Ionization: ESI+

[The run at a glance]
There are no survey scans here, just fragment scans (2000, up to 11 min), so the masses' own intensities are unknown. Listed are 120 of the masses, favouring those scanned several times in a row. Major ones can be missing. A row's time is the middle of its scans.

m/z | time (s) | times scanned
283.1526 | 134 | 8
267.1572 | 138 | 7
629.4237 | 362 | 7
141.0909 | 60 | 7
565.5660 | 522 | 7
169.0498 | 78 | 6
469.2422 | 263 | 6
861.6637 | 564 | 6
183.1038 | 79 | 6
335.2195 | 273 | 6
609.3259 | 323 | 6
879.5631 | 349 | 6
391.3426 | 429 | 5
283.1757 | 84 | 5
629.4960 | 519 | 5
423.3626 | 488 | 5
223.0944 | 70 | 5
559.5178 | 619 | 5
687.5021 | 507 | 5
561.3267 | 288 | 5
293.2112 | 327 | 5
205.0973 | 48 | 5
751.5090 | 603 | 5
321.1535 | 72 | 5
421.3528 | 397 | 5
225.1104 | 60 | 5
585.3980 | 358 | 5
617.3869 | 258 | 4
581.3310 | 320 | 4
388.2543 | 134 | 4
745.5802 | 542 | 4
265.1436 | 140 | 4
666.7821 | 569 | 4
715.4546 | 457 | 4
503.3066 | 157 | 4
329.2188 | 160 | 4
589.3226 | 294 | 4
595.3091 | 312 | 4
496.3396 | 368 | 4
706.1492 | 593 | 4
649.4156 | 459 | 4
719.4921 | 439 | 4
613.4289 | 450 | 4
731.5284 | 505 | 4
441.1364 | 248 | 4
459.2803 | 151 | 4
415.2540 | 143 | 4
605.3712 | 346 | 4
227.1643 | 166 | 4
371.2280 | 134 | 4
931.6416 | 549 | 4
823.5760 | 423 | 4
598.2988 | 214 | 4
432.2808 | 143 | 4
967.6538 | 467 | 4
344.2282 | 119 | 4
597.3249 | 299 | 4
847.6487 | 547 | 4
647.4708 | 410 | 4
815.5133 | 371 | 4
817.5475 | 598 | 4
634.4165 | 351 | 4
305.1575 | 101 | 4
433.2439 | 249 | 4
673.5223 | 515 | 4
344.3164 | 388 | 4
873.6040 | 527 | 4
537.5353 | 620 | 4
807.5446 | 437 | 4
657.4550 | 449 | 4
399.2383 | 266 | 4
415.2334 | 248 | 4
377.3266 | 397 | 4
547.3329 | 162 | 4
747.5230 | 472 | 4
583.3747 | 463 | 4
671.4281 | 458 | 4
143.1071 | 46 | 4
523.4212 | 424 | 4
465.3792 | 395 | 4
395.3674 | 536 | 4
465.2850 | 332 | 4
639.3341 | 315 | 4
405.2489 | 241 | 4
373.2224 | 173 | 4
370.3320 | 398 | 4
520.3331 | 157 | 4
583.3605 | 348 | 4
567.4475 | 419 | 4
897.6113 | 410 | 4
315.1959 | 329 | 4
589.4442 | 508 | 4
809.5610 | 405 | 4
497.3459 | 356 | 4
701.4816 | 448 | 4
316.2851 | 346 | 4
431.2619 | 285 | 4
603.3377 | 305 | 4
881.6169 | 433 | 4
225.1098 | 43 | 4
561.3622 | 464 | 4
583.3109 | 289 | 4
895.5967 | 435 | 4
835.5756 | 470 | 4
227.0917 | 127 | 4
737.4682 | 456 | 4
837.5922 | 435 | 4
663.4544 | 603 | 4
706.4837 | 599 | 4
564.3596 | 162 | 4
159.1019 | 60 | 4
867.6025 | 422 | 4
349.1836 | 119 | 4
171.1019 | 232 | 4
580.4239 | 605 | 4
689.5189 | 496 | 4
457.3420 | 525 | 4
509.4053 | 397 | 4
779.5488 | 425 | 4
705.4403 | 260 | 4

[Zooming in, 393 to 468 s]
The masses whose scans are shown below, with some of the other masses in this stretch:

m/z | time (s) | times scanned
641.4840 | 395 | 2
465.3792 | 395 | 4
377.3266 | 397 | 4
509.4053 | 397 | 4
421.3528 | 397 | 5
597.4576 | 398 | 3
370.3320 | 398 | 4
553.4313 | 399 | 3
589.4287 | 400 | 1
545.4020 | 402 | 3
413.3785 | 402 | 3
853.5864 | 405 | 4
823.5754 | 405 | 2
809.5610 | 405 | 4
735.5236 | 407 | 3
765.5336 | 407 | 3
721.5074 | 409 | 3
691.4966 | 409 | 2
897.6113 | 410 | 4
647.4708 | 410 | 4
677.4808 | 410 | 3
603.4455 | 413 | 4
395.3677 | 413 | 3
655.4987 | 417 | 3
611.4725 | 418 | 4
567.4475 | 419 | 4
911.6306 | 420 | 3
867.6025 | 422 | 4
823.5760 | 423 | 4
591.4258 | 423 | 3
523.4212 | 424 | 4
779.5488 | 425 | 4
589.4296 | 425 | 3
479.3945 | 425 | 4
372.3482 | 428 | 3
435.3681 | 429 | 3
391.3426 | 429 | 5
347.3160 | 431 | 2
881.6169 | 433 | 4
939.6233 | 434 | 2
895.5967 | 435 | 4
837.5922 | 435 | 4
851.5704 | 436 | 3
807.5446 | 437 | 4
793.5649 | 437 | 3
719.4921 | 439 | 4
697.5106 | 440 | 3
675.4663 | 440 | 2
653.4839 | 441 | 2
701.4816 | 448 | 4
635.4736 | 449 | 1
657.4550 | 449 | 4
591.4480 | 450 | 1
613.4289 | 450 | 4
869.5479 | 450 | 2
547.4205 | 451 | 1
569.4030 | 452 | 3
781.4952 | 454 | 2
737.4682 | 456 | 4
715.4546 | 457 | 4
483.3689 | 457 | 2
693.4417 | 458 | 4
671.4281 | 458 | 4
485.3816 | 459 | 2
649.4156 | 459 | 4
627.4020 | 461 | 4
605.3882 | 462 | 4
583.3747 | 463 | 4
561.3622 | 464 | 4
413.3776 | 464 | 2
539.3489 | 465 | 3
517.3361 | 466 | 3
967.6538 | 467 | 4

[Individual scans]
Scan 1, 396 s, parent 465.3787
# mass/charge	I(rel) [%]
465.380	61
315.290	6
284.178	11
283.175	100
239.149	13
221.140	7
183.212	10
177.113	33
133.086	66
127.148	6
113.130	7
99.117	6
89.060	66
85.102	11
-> Likely formula C25H52O7 ([M+H]+, ion C25H53O7+).
Chance of each structure for C25H52O7 [M+H]+: 0.34 CCCCCCCCCCCCCOCCOCCOCCOCCOCCOCCO; 0.13 CC(C)CCCCCCCCCCOCCOCCOCCOCCOCCOCCO; 0.53 other
Annotated peaks: 85.102 C6H13+; 99.117 C7H15+; 127.148 C9H19+; 183.212 C13H27+; 239.149 C10H23O6+; 283.175 C12H27O7+; 315.290 C19H39O3+; 465.380 C25H53O7+ precursor

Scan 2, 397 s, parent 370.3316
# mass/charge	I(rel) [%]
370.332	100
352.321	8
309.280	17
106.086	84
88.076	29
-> C22H43NO3, [M+H]+: FA 18:1 amide of diethanolamine or an isomer (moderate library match). (N-acyl amide).
Annotated peaks: 88.076 C4H10NO+; 106.086 C4H12NO2+; 309.280 C20H37O2+; 352.321 C22H42NO2+; 370.332 C22H44NO3+ precursor

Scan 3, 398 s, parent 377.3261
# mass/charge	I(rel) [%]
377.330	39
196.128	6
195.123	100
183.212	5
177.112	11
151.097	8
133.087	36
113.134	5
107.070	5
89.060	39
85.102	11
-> Likely formula C21H44O5 ([M+H]+, ion C21H45O5+). Class: Organooxygen compounds.
Chance of each structure for C21H44O5 [M+H]+: 0.43 2-[2-[2-(2-tridecoxyethoxy)ethoxy]ethoxy]ethanol, CCCCCCCCCCCCCOCCOCCOCCOCCO; 0.05 2-[2-[2-[2-(11-methyldodecoxy)ethoxy]ethoxy]ethoxy]ethanol, CC(C)CCCCCCCCCCOCCOCCOCCOCCO; 0.52 other
Annotated peaks: 85.102 C6H13+; 107.070 C4H11O3+; 151.097 C6H15O4+; 195.123 C8H19O5+; 377.330 C21H45O5+ precursor

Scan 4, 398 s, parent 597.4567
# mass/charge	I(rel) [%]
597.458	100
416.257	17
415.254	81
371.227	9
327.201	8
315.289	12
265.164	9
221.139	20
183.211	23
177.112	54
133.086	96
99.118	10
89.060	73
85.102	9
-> Likely formula C31H64O10 ([M+H]+, ion C31H65O10+). Class: Organooxygen compounds.
Chance of each structure for C31H64O10 [M+H]+: 0.35 CCCCCCCCCCCCCOCCOCCOCCOCCOCCOCCOCCOCCOCCO; 0.04 CCCCCCCCCCC(C)COCCOCCOCCOCCOCCOCCOCCOCCOCCO; 0.04 CC(C)CCCCCCCCCCOCCOCCOCCOCCOCCOCCOCCOCCOCCO; 0.03 CCCCCCCC(CCCCC)OCCOCCOCCOCCOCCOCCOCCOCCOCCO; 0.54 other
Annotated peaks: 85.102 C6H13+; 89.060 C4H9O2+; 99.118 C7H15+; 133.086 C6H13O3+; 177.112 C8H17O4+; 183.211 C13H27+; 221.139 C10H21O5+; 265.164 C12H25O6+; 315.289 C19H39O3+; 327.201 C14H31O8+; 371.227 C16H35O9+; 415.254 C18H39O10+; 597.458 C31H65O10+ precursor

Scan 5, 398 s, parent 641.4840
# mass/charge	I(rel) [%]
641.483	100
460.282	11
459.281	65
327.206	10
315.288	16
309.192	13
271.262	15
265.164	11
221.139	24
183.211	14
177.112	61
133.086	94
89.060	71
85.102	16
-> [M+H]+ of C33H68O11; a weak lead is C13-Alcohol-10-ethoxylate, CCCCCCCCCCCCCOCCOCCOCCOCCOCCOCCOCCOCCOCCOCCO or something close to it. Class: Organooxygen compounds.
Chance of each structure for C33H68O11 [M+H]+: 0.34 C13-Alcohol-10-ethoxylate, CCCCCCCCCCCCCOCCOCCOCCOCCOCCOCCOCCOCCOCCOCCO; 0.03 CC(C)CCCCCCCCCCOCCOCCOCCOCCOCCOCCOCCOCCOCCOCCO; 0.63 other
Annotated peaks: 85.102 C6H13+; 89.060 C4H9O2+; 133.086 C6H13O3+; 177.112 C8H17O4+; 183.211 C13H27+; 221.139 C10H21O5+; 265.164 C12H25O6+; 309.192 C14H29O7+; 459.281 C20H43O11+; 641.483 C33H69O11+ precursor

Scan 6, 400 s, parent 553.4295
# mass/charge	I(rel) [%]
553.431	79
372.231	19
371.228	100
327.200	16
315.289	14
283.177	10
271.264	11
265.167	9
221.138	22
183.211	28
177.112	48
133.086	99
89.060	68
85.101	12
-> Likely formula C29H60O9 ([M+H]+, ion C29H61O9+). Class: Organooxygen compounds.
Chance of each structure for C29H60O9 [M+H]+: 0.36 CCCCCCCCCCCCCOCCOCCOCCOCCOCCOCCOCCOCCO; 0.05 CC(C)CCCCCCCCCCOCCOCCOCCOCCOCCOCCOCCOCCO; 0.59 other
Annotated peaks: 85.101 C6H13+; 89.060 C4H9O2+; 133.086 C6H13O3+; 177.112 C8H17O4+; 183.211 C13H27+; 221.138 C10H21O5+; 271.264 C17H35O2+; 315.289 C19H39O3+; 371.228 C16H35O9+; 553.431 C29H61O9+ precursor

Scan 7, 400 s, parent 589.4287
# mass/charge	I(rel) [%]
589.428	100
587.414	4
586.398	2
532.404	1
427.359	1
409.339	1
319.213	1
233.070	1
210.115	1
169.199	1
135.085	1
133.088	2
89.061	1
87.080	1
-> Ion formula probably C30H62NaO9+. This scan alone may not settle the call.

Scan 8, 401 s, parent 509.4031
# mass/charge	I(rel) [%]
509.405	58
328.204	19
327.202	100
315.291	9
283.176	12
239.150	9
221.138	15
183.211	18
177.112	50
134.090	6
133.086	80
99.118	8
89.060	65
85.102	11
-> Likely formula C27H56O8 ([M+H]+, ion C27H57O8+).
Chance of each structure for C27H56O8 [M+H]+: 0.27 CCCCCCCCCCCCCOCCOCCOCCOCCOCCOCCOCCO; 0.11 CC(C)CCCCCCCCCCOCCOCCOCCOCCOCCOCCOCCO; 0.62 other
Annotated peaks: 85.102 C6H13+; 99.118 C7H15+; 183.211 C13H27+; 239.150 C10H23O6+; 283.176 C12H27O7+; 315.291 C19H39O3+; 327.202 C14H31O8+; 509.405 C27H57O8+ precursor

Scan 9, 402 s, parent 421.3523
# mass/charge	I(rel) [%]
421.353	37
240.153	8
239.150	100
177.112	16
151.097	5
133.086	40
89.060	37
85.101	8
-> Likely formula C23H48O6 ([M+H]+, ion C23H49O6+). Class: Organooxygen compounds.
Chance of each structure for C23H48O6 [M+H]+: 0.46 2-[2-[2-[2-(2-tridecoxyethoxy)ethoxy]ethoxy]ethoxy]ethanol, CCCCCCCCCCCCCOCCOCCOCCOCCOCCO; 0.04 CC(C)CC(C)CC(C)CC(C)COCCOCCOCCOCCOCCO; 0.03 CC(C)CC(C)CCCC(C)CCOCCOCCOCCOCCOCCO; 0.47 other
Annotated peaks: 85.101 C6H13+; 151.097 C6H15O4+; 239.150 C10H23O6+; 421.353 C23H49O6+ precursor

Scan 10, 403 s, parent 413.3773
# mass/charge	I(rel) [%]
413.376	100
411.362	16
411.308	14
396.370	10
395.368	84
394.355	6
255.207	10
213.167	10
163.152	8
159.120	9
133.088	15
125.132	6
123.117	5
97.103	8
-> The ion is C29H49O+. Class: Steroids and steroid derivatives.
Chance of each structure for C29H48O [M+H]+: 0.25 24-Methylenelophenol, C=C(CCC(C)C1CCC2C3=CCC4C(C)C(O)CCC4(C)C3CCC21C)C(C)C; 0.05 4,4-dimethyl-8,14-cholestadien-3beta-ol, CC(C)CCCC(C)C1CC=C2C3=C(CCC21C)C1(C)CCC(O)C(C)(C)C1CC3; 0.05 C=CC1CC(O)CC2=CCC3C4CCC(C(C)CCCC(C)C)C4(C)CCC3C21C; 0.65 other
Annotated peaks: 123.117 C9H15+; 125.132 C9H17+; 395.368 C29H47+; 413.376 C29H49O+ precursor

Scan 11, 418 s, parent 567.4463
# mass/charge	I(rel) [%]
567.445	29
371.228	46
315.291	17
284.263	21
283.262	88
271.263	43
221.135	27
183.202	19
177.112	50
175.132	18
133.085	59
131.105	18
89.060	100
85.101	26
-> Likely formula C30H62O9 ([M+H]+, ion C30H63O9+). Class: Organooxygen compounds.
Chance of each structure for C30H62O9 [M+H]+: 0.41 CCCCCCCCCCCCCCOCCOCCOCCOCCOCCOCCOCCOCCO; 0.08 CCCCCCCCCCCCCOCCOCCOCCOCCOCCOCCOCCOCCOC; 0.51 other
Annotated peaks: 85.101 C6H13+; 89.060 C4H9O2+; 175.132 C9H19O3+; 177.112 C8H17O4+; 271.263 C17H35O2+; 283.262 C18H35O2+; 315.291 C19H39O3+; 371.228 C16H35O9+; 567.445 C30H63O9+ precursor

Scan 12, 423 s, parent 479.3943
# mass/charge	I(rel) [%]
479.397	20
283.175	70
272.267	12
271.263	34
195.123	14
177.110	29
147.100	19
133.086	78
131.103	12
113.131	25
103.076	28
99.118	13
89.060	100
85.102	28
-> Likely formula C26H54O7 ([M+H]+, ion C26H55O7+). Class: Organooxygen compounds.
Chance of each structure for C26H54O7 [M+H]+: 0.26 3,6,9,12,15,18-Hexaoxadotriacontan-1-ol, CCCCCCCCCCCCCCOCCOCCOCCOCCOCCOCCO; 0.08 CCCCCCCCCCCCCOCCOCCOCCOCCOCCOCCOC; 0.66 other
Annotated peaks: 85.102 C6H13+; 103.076 C5H11O2+; 195.123 C8H19O5+; 271.263 C17H35O2+; 283.175 C12H27O7+; 479.397 C26H55O7+ precursor

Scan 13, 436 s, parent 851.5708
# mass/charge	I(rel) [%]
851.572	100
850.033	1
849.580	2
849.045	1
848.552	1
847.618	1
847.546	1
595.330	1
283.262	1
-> Ion formula probably C42H84NaO15+. This ion alone may not settle the call.

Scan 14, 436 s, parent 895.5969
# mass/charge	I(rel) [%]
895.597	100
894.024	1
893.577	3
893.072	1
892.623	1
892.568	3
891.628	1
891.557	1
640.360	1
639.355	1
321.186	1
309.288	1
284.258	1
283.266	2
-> Ion formula probably C44H88NaO16+. This ion alone may not settle the call.

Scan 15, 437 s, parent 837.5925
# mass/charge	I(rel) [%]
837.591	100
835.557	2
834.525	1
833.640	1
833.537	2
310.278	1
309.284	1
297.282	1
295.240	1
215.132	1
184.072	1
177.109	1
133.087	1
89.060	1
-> Small ions: 133.087 C6H13O3+, 89.060 C4H9O2+.

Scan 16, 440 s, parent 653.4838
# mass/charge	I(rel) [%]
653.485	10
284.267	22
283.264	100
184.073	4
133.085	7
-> [M+H]+ of C34H68O11; a weak lead is CCCCCCCCCCCCCCCC(=O)OCCOCCOCCOCCOCCOCCOCCOCCOCCO or something close to it.
Annotated peaks: 133.085 C6H13O3+; 283.264 C18H35O2+; 653.485 C34H69O11+ precursor

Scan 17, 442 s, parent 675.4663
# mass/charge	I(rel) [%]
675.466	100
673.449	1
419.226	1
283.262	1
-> Elutes with scan 16, and together they fit one molecule, C34H68O11, as [M+H]+ there and [M+Na]+ here. That would make the ion C34H68NaO11+.
Annotated peaks: 283.262 C18H35O2+; 419.226 C18H36NaO9+; 675.466 C34H68NaO11+ precursor

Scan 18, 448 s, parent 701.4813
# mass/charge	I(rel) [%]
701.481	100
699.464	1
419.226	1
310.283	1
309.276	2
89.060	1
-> The ion is C36H70NaO11+.
Chance of each structure for C36H70O11 [M+Na]+: 0.46 CCCCCCCCC=CCCCCCCCC(=O)OCCOCCOCCOCCOCCOCCOCCOCCOCCO; 0.54 other
Annotated peaks: 89.060 C4H9O2+; 309.276 C18H38NaO2+; 701.481 C36H70NaO11+ precursor

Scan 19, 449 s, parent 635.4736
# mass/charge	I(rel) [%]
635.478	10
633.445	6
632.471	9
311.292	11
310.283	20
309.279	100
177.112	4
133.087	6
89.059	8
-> [M+H]+ of C34H66O10; a weak lead is CCCCCCCCC=CCCCCCCCC(=O)OCCOCCOCCOCCOCCOCCOCCOCCO or something close to it. Class: Fatty Acyls. This scan alone may not settle the call.
Annotated peaks: 309.279 C20H37O2+; 635.478 C34H67O10+ precursor

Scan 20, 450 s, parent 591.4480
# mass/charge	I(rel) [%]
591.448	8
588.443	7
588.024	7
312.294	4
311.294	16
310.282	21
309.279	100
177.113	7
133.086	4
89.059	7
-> Likely formula C32H62O9 ([M+H]+, ion C32H63O9+). Class: Fatty Acyls.
Chance of each structure for C32H62O9 [M+H]+: 0.18 CCCCCCCCC=CCCCCCCCC(=O)OCCOCCOCCOCCOCCOCCOCCO (in silico); 0.82 other
Annotated peaks: 309.279 C20H37O2+; 311.294 C20H39O2+; 591.448 C32H63O9+ precursor

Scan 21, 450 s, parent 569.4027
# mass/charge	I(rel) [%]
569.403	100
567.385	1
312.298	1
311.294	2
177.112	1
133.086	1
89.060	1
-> Ion formula probably C30H58NaO8+. This scan alone may not settle the call.
Chance of each structure for C30H58O8 [M+Na]+: 0.26 CCCCCCCCC=CCCCCCCCC(=O)OCCOCCOCCOCCOCCOCCO; 0.74 other
Annotated peaks: 311.294 C20H39O2+; 569.403 C30H58NaO8+ precursor

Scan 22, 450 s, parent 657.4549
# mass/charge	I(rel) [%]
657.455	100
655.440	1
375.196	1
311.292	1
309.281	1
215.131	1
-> Comes out with scan 19, and together they fit one molecule, C34H66O10, as [M+H]+ there and [M+Na]+ here. That would make the ion C34H66NaO10+.

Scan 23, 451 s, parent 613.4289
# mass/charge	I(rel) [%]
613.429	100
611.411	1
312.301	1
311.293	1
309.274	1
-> Comes out with scan 20, and together they fit one molecule, C32H62O9, as [M+H]+ there and [M+Na]+ here. That would make the ion C32H62NaO9+.

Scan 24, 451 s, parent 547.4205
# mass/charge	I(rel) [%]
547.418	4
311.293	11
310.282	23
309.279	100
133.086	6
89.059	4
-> [M+H]+ of C30H58O8; a weak lead is CCCCCCCCC=CCCCCCCCC(=O)OCCOCCOCCOCCOCCOCCO or something close to it. Class: Fatty Acyls.
Annotated peaks: 309.279 C20H37O2+; 311.293 C20H39O2+; 547.418 C30H59O8+ precursor

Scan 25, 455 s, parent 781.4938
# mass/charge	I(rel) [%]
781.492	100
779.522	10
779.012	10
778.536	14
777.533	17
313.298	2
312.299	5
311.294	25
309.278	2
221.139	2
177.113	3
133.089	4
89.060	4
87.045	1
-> Small ions: 89.060 C4H9O2+, 87.045 C4H7O2+.

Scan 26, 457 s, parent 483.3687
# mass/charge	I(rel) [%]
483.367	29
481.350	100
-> Ion formula probably C28H51O6+. This scan alone may not settle the call.

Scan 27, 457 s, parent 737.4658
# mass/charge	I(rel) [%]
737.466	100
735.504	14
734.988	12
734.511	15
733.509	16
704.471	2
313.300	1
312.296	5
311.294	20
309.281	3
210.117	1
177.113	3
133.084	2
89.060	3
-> Small ions: 89.060 C4H9O2+.

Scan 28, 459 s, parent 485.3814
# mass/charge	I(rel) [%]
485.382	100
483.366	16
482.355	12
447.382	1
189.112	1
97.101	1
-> Ion formula probably C26H54NaO6+. This scan alone may not settle the call.

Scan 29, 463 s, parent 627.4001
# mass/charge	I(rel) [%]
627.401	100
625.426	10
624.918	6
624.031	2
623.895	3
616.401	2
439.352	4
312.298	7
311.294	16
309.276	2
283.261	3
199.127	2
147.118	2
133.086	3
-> Small ions: 133.086 C6H13O3+.

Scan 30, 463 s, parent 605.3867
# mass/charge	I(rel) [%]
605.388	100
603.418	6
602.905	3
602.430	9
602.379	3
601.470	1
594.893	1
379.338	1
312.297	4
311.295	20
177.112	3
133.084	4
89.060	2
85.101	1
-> Small ions: 89.060 C4H9O2+, 85.101 C6H13+.

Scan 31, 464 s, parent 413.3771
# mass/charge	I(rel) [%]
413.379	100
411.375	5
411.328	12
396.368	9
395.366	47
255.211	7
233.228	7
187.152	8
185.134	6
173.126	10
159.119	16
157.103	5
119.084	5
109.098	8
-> The ion is C29H49O+.

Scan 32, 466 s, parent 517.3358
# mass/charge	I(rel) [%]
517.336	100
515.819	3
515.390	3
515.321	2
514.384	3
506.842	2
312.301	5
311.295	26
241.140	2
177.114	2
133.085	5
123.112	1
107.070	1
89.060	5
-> Ion formula probably C27H49O9+. This scan alone may not settle the call.
Annotated peaks: 89.060 C4H9O2+; 107.070 C4H11O3+; 133.085 C6H13O3+; 311.295 C20H39O2+; 517.336 C27H49O9+ precursor

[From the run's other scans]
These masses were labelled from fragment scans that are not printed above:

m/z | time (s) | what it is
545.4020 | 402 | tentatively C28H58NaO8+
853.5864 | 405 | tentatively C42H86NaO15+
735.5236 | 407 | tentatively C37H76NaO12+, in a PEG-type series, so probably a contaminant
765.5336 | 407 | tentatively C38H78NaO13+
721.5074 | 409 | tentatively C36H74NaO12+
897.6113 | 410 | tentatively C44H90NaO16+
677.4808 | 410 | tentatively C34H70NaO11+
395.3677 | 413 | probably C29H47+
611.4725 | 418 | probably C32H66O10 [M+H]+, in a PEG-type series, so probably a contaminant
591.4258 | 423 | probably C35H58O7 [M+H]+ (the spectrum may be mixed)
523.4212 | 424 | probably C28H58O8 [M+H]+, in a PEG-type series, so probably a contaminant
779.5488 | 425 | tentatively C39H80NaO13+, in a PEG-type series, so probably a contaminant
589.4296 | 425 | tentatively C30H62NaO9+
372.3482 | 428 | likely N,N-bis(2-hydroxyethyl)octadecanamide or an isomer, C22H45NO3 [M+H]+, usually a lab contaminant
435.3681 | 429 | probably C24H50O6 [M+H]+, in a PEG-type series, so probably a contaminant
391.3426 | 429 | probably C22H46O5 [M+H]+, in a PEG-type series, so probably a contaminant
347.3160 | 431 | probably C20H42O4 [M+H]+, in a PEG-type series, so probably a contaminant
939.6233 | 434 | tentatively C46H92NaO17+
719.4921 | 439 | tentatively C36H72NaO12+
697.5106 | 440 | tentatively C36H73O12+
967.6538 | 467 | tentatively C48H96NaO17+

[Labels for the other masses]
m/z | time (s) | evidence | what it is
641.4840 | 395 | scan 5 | tentatively C13-Alcohol-10-ethoxylate or an isomer, C33H68O11 [M+H]+, usually a lab contaminant
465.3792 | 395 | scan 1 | probably C25H52O7 [M+H]+, in a PEG-type series, so probably a contaminant
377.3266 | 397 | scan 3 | probably C21H44O5 [M+H]+, in a PEG-type series, so probably a contaminant
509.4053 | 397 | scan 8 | probably C27H56O8 [M+H]+, in a PEG-type series, so probably a contaminant
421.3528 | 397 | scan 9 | probably C23H48O6 [M+H]+, in a PEG-type series, so probably a contaminant
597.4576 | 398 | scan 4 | probably C31H64O10 [M+H]+, in a PEG-type series, so probably a contaminant
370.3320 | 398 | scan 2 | tentatively FA 18:1 amide of diethanolamine or an isomer, C22H43NO3 [M+H]+, usually a lab contaminant
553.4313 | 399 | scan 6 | probably C29H60O9 [M+H]+, in a PEG-type series, so probably a contaminant
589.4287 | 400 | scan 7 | tentatively C30H62NaO9+
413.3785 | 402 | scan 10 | C29H49O+
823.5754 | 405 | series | likely a PEG-type polymer or detergent, in a series 44.026 Da apart in neutral mass
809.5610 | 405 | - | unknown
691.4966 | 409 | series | likely a PEG-type polymer or detergent, in a series 44.026 Da apart in neutral mass
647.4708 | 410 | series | likely a PEG-type polymer or detergent, in a series 44.026 Da apart in neutral mass
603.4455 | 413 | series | likely a PEG-type polymer or detergent, in a series 44.026 Da apart in neutral mass
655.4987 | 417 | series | likely a PEG-type polymer or detergent, in a series 44.026 Da apart in neutral mass
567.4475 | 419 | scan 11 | probably C30H62O9 [M+H]+, in a PEG-type series, so probably a contaminant
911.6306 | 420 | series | likely a PEG-type polymer or detergent, in a series 44.026 Da apart in neutral mass
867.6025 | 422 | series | likely a PEG-type polymer or detergent, in a series 44.026 Da apart in neutral mass
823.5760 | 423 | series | likely a PEG-type polymer or detergent, in a series 44.026 Da apart in neutral mass
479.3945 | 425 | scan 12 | probably C26H54O7 [M+H]+, in a PEG-type series, so probably a contaminant
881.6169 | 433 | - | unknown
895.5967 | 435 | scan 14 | tentatively C44H88NaO16+
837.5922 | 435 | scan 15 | unknown
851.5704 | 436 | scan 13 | tentatively C42H84NaO15+
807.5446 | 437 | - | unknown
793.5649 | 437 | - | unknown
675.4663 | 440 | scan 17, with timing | probably [M+Na]+ of the molecule that gives 653.4839 (C34H68O11), usually a lab contaminant
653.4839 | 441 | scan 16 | tentatively CCCCCCCCCCCCCCCC(=O)OCCOCCOCCOCCOCCOCCOCCOCCOCCO or an isomer, C34H68O11 [M+H]+, usually a lab contaminant
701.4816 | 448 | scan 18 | C36H70NaO11+
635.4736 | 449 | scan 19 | tentatively CCCCCCCCC=CCCCCCCCC(=O)OCCOCCOCCOCCOCCOCCOCCOCCO or an isomer, C34H66O10 [M+H]+, usually a lab contaminant
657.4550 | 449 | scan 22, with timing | probably [M+Na]+ of the molecule that gives 635.4736 (C34H66O10), usually a lab contaminant
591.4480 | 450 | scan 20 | probably C32H62O9 [M+H]+
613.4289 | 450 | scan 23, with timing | probably [M+Na]+ of the molecule that gives 591.4480 (C32H62O9)
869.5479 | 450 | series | likely a PEG-type polymer or detergent, in a series 44.026 Da apart in neutral mass
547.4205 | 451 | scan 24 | tentatively CCCCCCCCC=CCCCCCCCC(=O)OCCOCCOCCOCCOCCOCCO or an isomer, C30H58O8 [M+H]+, usually a lab contaminant
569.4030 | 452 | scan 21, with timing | probably [M+Na]+ of the molecule that gives 547.4205 (tentatively CCCCCCCCC=CCCCCCCCC(=O)OCCOCCOCCOCCOCCOCCO or an isomer), usually a lab contaminant
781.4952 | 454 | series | likely a PEG-type polymer or detergent, in a series 44.026 Da apart in neutral mass
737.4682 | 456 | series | likely a PEG-type polymer or detergent, in a series 44.026 Da apart in neutral mass
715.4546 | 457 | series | likely a PEG-type polymer or detergent, in a series 44.026 Da apart in neutral mass
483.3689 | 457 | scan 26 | tentatively C28H51O6+
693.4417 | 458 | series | likely a PEG-type polymer or detergent, in a series 44.026 Da apart in neutral mass
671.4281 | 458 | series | likely a PEG-type polymer or detergent, in a series 44.026 Da apart in neutral mass
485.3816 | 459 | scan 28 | tentatively C26H54NaO6+
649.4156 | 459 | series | likely a PEG-type polymer or detergent, in a series 44.026 Da apart in neutral mass
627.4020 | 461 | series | likely a PEG-type polymer or detergent, in a series 44.026 Da apart in neutral mass
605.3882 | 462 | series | likely a PEG-type polymer or detergent, in a series 44.026 Da apart in neutral mass
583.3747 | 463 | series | likely a PEG-type polymer or detergent, in a series 44.026 Da apart in neutral mass
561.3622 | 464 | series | likely a PEG-type polymer or detergent, in a series 44.026 Da apart in neutral mass
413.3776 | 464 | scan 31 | probably C29H49O+
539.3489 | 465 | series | likely a PEG-type polymer or detergent, in a series 44.026 Da apart in neutral mass
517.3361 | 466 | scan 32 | tentatively C27H49O9+, in a PEG-type series, so probably a contaminant

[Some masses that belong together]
- At 441 s, 2 masses probably come from one molecule, tentatively CCCCCCCCCCCCCCCC(=O)OCCOCCOCCOCCOCCOCCOCCOCCOCCO or an isomer (C34H68O11), usually a lab contaminant: 653.4839 [M+H]+ and 675.4663 [M+Na]+.
- At 449 s, 2 masses probably come from one molecule, tentatively CCCCCCCCC=CCCCCCCCC(=O)OCCOCCOCCOCCOCCOCCOCCOCCO or an isomer (C34H66O10), usually a lab contaminant: 635.4736 [M+H]+ and 657.4550 [M+Na]+.
- At 450 s, 2 masses probably come from one molecule, C32H62O9: 591.4480 [M+H]+ and 613.4289 [M+Na]+.
- At 451 s, 2 masses probably come from one molecule, tentatively CCCCCCCCC=CCCCCCCCC(=O)OCCOCCOCCOCCOCCOCCO or an isomer (C30H58O8), usually a lab contaminant: 547.4205 [M+H]+ and 569.4030 [M+Na]+.